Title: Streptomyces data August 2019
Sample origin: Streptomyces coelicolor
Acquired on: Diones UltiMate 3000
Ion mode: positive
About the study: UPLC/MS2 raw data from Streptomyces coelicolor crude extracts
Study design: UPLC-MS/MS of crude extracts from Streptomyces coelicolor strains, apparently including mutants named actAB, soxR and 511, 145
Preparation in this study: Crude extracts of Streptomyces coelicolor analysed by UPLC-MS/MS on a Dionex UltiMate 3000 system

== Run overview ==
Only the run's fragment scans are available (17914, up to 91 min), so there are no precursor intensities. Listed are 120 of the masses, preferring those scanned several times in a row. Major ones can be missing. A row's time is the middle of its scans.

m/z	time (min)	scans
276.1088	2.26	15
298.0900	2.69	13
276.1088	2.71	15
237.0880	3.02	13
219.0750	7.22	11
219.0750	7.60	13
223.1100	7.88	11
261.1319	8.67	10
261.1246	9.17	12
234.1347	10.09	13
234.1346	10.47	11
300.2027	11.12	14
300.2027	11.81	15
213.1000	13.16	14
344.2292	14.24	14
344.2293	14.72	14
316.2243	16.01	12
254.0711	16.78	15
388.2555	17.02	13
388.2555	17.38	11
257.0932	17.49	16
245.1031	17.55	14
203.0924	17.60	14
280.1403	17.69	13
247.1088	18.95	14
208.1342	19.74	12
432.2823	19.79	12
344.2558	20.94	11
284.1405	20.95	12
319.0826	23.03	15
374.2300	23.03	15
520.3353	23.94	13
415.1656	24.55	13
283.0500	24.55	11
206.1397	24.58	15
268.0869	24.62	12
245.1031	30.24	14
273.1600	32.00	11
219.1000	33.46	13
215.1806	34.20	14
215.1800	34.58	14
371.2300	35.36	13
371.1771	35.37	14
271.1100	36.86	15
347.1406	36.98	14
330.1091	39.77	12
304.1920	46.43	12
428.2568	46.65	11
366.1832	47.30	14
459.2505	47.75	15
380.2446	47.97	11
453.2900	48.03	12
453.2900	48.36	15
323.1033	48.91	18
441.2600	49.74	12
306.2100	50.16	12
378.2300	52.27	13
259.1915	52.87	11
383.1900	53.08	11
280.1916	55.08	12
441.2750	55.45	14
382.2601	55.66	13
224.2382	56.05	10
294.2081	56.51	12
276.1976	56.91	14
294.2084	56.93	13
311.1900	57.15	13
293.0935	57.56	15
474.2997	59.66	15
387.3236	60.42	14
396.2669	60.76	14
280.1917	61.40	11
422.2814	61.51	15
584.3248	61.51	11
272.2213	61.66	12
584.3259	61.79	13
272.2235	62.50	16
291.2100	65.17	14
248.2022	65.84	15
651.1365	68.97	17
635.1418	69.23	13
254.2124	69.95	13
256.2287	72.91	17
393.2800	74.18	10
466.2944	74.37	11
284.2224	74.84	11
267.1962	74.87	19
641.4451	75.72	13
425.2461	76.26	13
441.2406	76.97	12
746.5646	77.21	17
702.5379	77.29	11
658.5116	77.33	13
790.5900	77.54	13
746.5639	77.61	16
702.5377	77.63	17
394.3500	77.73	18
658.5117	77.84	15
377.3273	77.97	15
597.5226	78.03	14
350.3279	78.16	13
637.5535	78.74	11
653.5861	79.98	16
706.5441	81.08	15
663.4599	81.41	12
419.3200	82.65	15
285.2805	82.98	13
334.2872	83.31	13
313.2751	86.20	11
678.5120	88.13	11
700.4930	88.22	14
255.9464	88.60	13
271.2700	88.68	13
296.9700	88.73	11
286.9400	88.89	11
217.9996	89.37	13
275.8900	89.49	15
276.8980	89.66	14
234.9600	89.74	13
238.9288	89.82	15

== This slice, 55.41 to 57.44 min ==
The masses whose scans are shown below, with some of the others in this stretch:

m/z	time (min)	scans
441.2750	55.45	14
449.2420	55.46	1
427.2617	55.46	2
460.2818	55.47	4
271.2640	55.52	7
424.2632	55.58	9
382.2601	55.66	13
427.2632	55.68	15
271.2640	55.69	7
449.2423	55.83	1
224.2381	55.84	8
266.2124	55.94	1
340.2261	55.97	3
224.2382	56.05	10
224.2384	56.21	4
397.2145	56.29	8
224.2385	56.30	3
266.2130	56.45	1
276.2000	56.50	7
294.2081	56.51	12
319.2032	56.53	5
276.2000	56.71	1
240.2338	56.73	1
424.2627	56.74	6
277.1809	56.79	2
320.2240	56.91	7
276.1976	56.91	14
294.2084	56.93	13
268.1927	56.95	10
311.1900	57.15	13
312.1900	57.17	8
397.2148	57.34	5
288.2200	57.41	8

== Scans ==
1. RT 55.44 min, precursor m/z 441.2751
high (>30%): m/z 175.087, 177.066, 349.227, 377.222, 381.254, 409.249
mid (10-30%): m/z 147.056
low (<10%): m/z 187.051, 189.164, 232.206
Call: Ion formula probably C26H37N2O4+.
Peaks:
  147.056 C8H7N2O+
  175.087 C10H11N2O+
  177.066 C9H9N2O2+
  187.051 C10H7N2O2+
  232.206 C16H26N+
  349.227 C20H31NO4+•

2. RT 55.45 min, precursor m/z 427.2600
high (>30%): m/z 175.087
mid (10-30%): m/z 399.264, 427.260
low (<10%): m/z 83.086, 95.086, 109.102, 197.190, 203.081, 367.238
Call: Ion formula probably C25H35N2O4+. This scan alone may not settle the call.
Ranked candidates for C25H34N2O4 [M+H]+:
  CCCCCCCCCCCC1=C(O)C(=O)C=C(Nc2ccc(NC(C)=O)cc2)C1=O 0.10
  other 0.90
Peaks:
  83.086 C6H11+
  95.086 C7H11+
  109.102 C8H13+
  175.087 C10H11N2O+
  427.260 C25H35N2O4+ (precursor)

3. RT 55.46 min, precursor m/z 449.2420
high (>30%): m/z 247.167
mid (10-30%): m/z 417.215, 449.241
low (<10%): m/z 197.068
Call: Ion formula probably C25H34N2NaO4+. This ion alone may not settle the call.
Peaks:
  247.167 C11H23N2O4+
  449.241 C25H34N2NaO4+ (precursor)

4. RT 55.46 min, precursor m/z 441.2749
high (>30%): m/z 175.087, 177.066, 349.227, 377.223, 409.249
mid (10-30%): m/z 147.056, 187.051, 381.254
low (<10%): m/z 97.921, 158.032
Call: Ion formula probably C26H37N2O4+.
Peaks:
  147.056 C8H7N2O+
  175.087 C10H11N2O+
  177.066 C9H9N2O2+
  187.051 C10H7N2O2+
  349.227 C20H31NO4+•

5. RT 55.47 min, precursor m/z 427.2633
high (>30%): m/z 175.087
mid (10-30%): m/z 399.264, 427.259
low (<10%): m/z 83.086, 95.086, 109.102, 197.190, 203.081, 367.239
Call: Fragments with one fitting formula: 109.102 C8H13+, 95.086 C7H11+.

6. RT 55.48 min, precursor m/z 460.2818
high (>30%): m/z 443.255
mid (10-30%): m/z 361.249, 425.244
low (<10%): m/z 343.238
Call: Losses from the precursor: NH3 to 443.255. Candidate ion formulas, none certain: C23H39N3NaO5+, score 0.14.

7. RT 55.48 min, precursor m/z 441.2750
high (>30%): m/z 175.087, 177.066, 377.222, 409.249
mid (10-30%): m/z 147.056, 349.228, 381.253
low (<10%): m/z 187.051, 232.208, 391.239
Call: Ion formula probably C26H37N2O4+.

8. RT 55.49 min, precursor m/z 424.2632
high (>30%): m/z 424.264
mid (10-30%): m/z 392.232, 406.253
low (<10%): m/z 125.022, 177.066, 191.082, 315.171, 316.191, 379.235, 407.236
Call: Losses from the precursor: NH3 to 407.236, H2O to 406.253.

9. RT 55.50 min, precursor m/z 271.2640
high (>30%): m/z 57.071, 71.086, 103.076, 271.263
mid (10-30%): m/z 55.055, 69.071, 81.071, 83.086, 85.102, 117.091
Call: Fragments with one fitting formula: 103.076 C5H11O2+, 85.102 C6H13+, 83.086 C6H11+, 71.086 C5H11+.

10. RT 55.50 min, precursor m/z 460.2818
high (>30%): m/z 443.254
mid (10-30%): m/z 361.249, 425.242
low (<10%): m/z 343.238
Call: Candidate ion formulas, none certain: C23H39N3NaO5+, score 0.13.

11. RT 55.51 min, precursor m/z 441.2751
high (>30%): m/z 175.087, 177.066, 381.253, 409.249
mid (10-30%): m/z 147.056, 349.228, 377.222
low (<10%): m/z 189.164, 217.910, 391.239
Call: Ion formula probably C26H37N2O4+.

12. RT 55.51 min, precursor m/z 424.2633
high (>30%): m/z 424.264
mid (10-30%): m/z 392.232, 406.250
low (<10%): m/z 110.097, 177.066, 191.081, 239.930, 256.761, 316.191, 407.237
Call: Losses from the precursor: NH3 to 407.237. Fragments with one fitting formula: 110.097 C7H12N+.

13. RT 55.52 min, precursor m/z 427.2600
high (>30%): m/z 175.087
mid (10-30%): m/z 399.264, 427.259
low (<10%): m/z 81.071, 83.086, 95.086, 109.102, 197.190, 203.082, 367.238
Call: Ion formula probably C25H35N2O4+. This scan alone may not settle the call.
Peaks:
  81.071 C6H9+
  83.086 C6H11+
  95.086 C7H11+
  109.102 C8H13+
  175.087 C10H11N2O+
  427.259 C25H35N2O4+ (precursor)

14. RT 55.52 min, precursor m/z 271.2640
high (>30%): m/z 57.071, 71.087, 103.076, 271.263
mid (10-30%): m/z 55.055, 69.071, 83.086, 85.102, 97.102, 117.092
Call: Fragments with one fitting formula: 117.092 C6H13O2+, 103.076 C5H11O2+, 97.102 C7H13+, 85.102 C6H13+, 83.086 C6H11+, 69.071 C5H9+.

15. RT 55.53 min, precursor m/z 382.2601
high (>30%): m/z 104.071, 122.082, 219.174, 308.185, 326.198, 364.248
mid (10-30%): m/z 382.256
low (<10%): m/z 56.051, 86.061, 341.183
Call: Losses from the precursor: C4H8 to 326.198. Candidate ion formulas, none certain: C21H36NO5+, score 0.96. The first would be C21H35NO5 as [M+H]+. Under C21H36NO5+: fragments: 326.198 C17H28NO5+, 122.082 C4H12NO3+, 104.071 C4H10NO2+, 86.061 C4H8NO+, 56.051 C3H6N+.

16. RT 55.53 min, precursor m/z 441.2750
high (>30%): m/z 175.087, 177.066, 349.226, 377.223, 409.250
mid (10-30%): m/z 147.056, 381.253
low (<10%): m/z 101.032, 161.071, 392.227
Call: Ion formula probably C26H37N2O4+.
Peaks:
  147.056 C8H7N2O+
  161.071 C9H9N2O+
  175.087 C10H11N2O+
  177.066 C9H9N2O2+
  349.226 C20H31NO4+•
  409.250 C25H33N2O3+

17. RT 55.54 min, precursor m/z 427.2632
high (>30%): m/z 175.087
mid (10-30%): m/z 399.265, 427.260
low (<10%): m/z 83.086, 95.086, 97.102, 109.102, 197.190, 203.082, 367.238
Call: Fragments with one fitting formula: 109.102 C8H13+, 95.086 C7H11+, 83.086 C6H11+.

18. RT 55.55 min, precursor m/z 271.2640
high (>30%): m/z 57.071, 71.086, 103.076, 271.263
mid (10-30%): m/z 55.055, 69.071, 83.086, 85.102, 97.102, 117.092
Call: Fragments with one fitting formula: 117.092 C6H13O2+, 103.076 C5H11O2+, 97.102 C7H13+, 85.102 C6H13+, 83.086 C6H11+, 71.086 C5H11+.

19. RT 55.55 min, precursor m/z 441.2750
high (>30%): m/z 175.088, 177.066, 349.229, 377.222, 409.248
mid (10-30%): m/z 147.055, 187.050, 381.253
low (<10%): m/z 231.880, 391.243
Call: Ion formula probably C26H37N2O4+.
Peaks:
  147.055 C8H7N2O+
  175.088 C10H11N2O+
  177.066 C9H9N2O2+
  187.050 C10H7N2O2+
  349.229 C23H29N2O+

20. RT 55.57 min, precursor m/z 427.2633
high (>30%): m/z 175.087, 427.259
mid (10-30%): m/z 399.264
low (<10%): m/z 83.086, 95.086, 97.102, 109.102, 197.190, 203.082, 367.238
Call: Fragments with one fitting formula: 109.102 C8H13+, 95.086 C7H11+, 83.086 C6H11+.

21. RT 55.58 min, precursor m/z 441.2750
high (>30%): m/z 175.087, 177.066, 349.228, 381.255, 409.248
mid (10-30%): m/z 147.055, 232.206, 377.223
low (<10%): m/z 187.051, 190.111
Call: Ion formula probably C26H37N2O4+.

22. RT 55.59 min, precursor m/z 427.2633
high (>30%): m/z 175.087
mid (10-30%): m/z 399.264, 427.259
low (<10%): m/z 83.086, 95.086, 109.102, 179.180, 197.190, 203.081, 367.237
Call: Fragments with one fitting formula: 109.102 C8H13+, 95.086 C7H11+.

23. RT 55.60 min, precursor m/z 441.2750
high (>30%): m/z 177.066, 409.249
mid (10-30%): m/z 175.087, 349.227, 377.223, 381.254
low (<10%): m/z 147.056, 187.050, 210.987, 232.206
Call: Ion formula probably C26H37N2O4+.

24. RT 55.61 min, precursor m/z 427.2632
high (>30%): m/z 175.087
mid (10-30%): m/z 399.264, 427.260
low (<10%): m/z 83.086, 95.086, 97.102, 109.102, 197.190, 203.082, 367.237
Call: Fragments with one fitting formula: 109.102 C8H13+, 95.086 C7H11+, 83.086 C6H11+.

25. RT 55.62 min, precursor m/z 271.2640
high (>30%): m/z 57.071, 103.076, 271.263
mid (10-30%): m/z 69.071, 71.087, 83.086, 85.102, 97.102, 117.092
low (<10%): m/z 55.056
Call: Fragments with one fitting formula: 117.092 C6H13O2+, 103.076 C5H11O2+, 97.102 C7H13+, 85.102 C6H13+, 83.086 C6H11+.

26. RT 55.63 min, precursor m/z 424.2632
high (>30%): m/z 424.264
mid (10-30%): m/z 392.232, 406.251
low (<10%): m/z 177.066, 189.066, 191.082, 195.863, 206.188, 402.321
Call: Ion formula probably C25H34N3O3+. This scan alone may not settle the call.
Peaks:
  177.066 C9H9N2O2+
  189.066 C10H9N2O2+
  191.082 C10H11N2O2+
  206.188 C9H24N3O2+
  406.251 C25H32N3O2+
  424.264 C25H34N3O3+ (precursor)

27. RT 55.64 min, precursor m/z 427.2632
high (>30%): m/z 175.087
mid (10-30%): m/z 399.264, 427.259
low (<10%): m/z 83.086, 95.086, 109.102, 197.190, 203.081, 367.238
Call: Fragments with one fitting formula: 109.102 C8H13+, 95.086 C7H11+.

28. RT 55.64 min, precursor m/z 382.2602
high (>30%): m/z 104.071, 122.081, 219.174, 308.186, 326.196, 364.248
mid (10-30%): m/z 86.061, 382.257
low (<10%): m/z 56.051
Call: Fragments with one fitting formula: 122.081 C4H12NO3+, 104.071 C4H10NO2+, 86.061 C4H8NO+.

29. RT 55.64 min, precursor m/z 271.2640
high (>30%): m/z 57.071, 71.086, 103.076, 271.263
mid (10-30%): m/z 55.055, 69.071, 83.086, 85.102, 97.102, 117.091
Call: Fragments with one fitting formula: 103.076 C5H11O2+, 97.102 C7H13+, 85.102 C6H13+, 83.086 C6H11+, 71.086 C5H11+, 69.071 C5H9+.

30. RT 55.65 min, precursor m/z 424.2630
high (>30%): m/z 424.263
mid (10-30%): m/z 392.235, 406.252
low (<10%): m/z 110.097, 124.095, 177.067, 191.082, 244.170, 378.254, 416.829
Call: Ion formula probably C25H34N3O3+. This scan alone may not settle the call.
Peaks:
  110.097 C7H12N+
  177.067 C9H9N2O2+
  191.082 C10H11N2O2+
  244.170 C16H22NO+
  392.235 C24H30N3O2+
  406.252 C25H32N3O2+
  424.263 C25H34N3O3+ (precursor)

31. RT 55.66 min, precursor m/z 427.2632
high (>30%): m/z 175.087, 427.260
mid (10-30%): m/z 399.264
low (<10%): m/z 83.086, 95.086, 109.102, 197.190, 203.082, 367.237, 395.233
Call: Fragments with one fitting formula: 109.102 C8H13+, 95.086 C7H11+, 83.086 C6H11+.

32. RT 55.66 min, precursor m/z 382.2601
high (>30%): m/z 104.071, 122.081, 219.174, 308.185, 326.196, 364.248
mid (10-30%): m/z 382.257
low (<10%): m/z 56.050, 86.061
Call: Fragments with one fitting formula: 122.081 C4H12NO3+, 104.071 C4H10NO2+, 86.061 C4H8NO+.

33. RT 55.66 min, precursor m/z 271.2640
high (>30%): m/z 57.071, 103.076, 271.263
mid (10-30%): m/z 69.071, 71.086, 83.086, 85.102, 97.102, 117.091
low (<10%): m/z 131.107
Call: Fragments with one fitting formula: 131.107 C7H15O2+, 117.091 C6H13O2+, 103.076 C5H11O2+, 97.102 C7H13+, 85.102 C6H13+, 83.086 C6H11+, 71.086 C5H11+.

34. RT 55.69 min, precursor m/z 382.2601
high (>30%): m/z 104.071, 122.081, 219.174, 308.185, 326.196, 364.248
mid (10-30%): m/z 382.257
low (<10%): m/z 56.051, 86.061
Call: Fragments with one fitting formula: 122.081 C4H12NO3+, 104.071 C4H10NO2+, 86.061 C4H8NO+.

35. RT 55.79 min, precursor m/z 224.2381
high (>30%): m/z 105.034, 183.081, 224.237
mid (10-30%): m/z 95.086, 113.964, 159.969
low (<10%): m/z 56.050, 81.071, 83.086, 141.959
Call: Ion formula probably C15H30N+. Much of the strong signal is not assigned to this ion.

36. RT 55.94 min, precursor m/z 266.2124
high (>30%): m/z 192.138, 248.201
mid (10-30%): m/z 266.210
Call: The ion is C16H28NO2+. This scan alone may not settle the call.

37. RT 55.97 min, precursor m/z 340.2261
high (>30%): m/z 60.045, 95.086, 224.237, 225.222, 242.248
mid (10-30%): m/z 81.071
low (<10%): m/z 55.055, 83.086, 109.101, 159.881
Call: The ion is C15H35NO5P+.

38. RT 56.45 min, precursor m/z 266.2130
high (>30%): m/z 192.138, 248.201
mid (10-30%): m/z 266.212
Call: The ion is C16H28NO2+. This scan alone may not settle the call.

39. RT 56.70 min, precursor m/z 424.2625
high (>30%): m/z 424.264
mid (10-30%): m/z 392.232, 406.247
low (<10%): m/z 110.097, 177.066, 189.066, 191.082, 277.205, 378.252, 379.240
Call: Fragments with one fitting formula: 110.097 C7H12N+.

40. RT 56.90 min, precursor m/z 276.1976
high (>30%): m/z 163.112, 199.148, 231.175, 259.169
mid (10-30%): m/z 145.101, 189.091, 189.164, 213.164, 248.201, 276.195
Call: Ion formula probably C17H26NO2+. Possibly formed in the source.

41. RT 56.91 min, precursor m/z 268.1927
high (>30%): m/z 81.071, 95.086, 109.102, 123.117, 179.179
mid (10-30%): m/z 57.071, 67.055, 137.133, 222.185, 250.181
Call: Ion formula probably C15H26NO3+.
Peaks:
  57.071 C4H9+
  67.055 C5H7+
  81.071 C6H9+
  95.086 C7H11+
  109.102 C8H13+
  123.117 C9H15+
  137.133 C10H17+
  250.181 C15H24NO2+

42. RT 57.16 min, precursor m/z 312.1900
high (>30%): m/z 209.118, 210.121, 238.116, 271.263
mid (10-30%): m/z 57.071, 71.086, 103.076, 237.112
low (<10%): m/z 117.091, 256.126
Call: Ion formula probably C17H27O5+. What was isolated is the M+1 isotope of that ion.

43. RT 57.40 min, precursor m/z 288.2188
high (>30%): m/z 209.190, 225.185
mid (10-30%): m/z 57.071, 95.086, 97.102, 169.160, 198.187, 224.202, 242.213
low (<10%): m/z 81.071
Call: The ion is C15H30NO4+.

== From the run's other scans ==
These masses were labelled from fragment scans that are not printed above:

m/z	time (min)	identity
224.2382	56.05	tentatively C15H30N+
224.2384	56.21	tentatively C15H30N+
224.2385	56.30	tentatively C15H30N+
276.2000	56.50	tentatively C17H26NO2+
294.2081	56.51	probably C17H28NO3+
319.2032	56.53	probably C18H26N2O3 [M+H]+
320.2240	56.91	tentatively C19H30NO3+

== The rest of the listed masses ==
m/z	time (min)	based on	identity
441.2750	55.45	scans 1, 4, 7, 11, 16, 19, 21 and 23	tentatively C26H37N2O4+
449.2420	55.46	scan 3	tentatively C25H34N2NaO4+
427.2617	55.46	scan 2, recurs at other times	tentatively C25H35N2O4+ (perhaps background, or a peak's tail)
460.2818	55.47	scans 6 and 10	unknown
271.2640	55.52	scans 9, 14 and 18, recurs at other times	unknown (perhaps background, or a peak's tail)
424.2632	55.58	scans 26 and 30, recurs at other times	tentatively C25H34N3O3+ (perhaps background, or a peak's tail)
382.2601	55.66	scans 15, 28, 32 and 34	unknown
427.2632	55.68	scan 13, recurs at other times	tentatively C25H35N2O4+ (perhaps background, or a peak's tail)
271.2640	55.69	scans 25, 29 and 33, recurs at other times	unknown (perhaps background, or a peak's tail)
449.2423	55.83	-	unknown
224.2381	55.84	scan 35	tentatively C15H30N+ (the spectrum may be mixed)
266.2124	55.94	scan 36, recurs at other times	probably C16H28NO2+ (perhaps background, or a peak's tail)
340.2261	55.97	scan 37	probably C15H35NO5P+
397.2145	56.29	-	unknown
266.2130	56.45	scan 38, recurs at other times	probably C16H28NO2+ (perhaps background, or a peak's tail)
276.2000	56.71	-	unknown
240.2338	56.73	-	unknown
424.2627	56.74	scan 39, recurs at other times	unknown (perhaps background, or a peak's tail)
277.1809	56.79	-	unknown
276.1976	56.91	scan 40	tentatively C17H26NO2+
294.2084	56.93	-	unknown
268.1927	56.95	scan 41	tentatively C15H26NO3+
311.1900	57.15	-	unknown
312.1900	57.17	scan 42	perhaps an isotope peak of C17H27O5+
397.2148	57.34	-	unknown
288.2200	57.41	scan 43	probably C15H30NO4+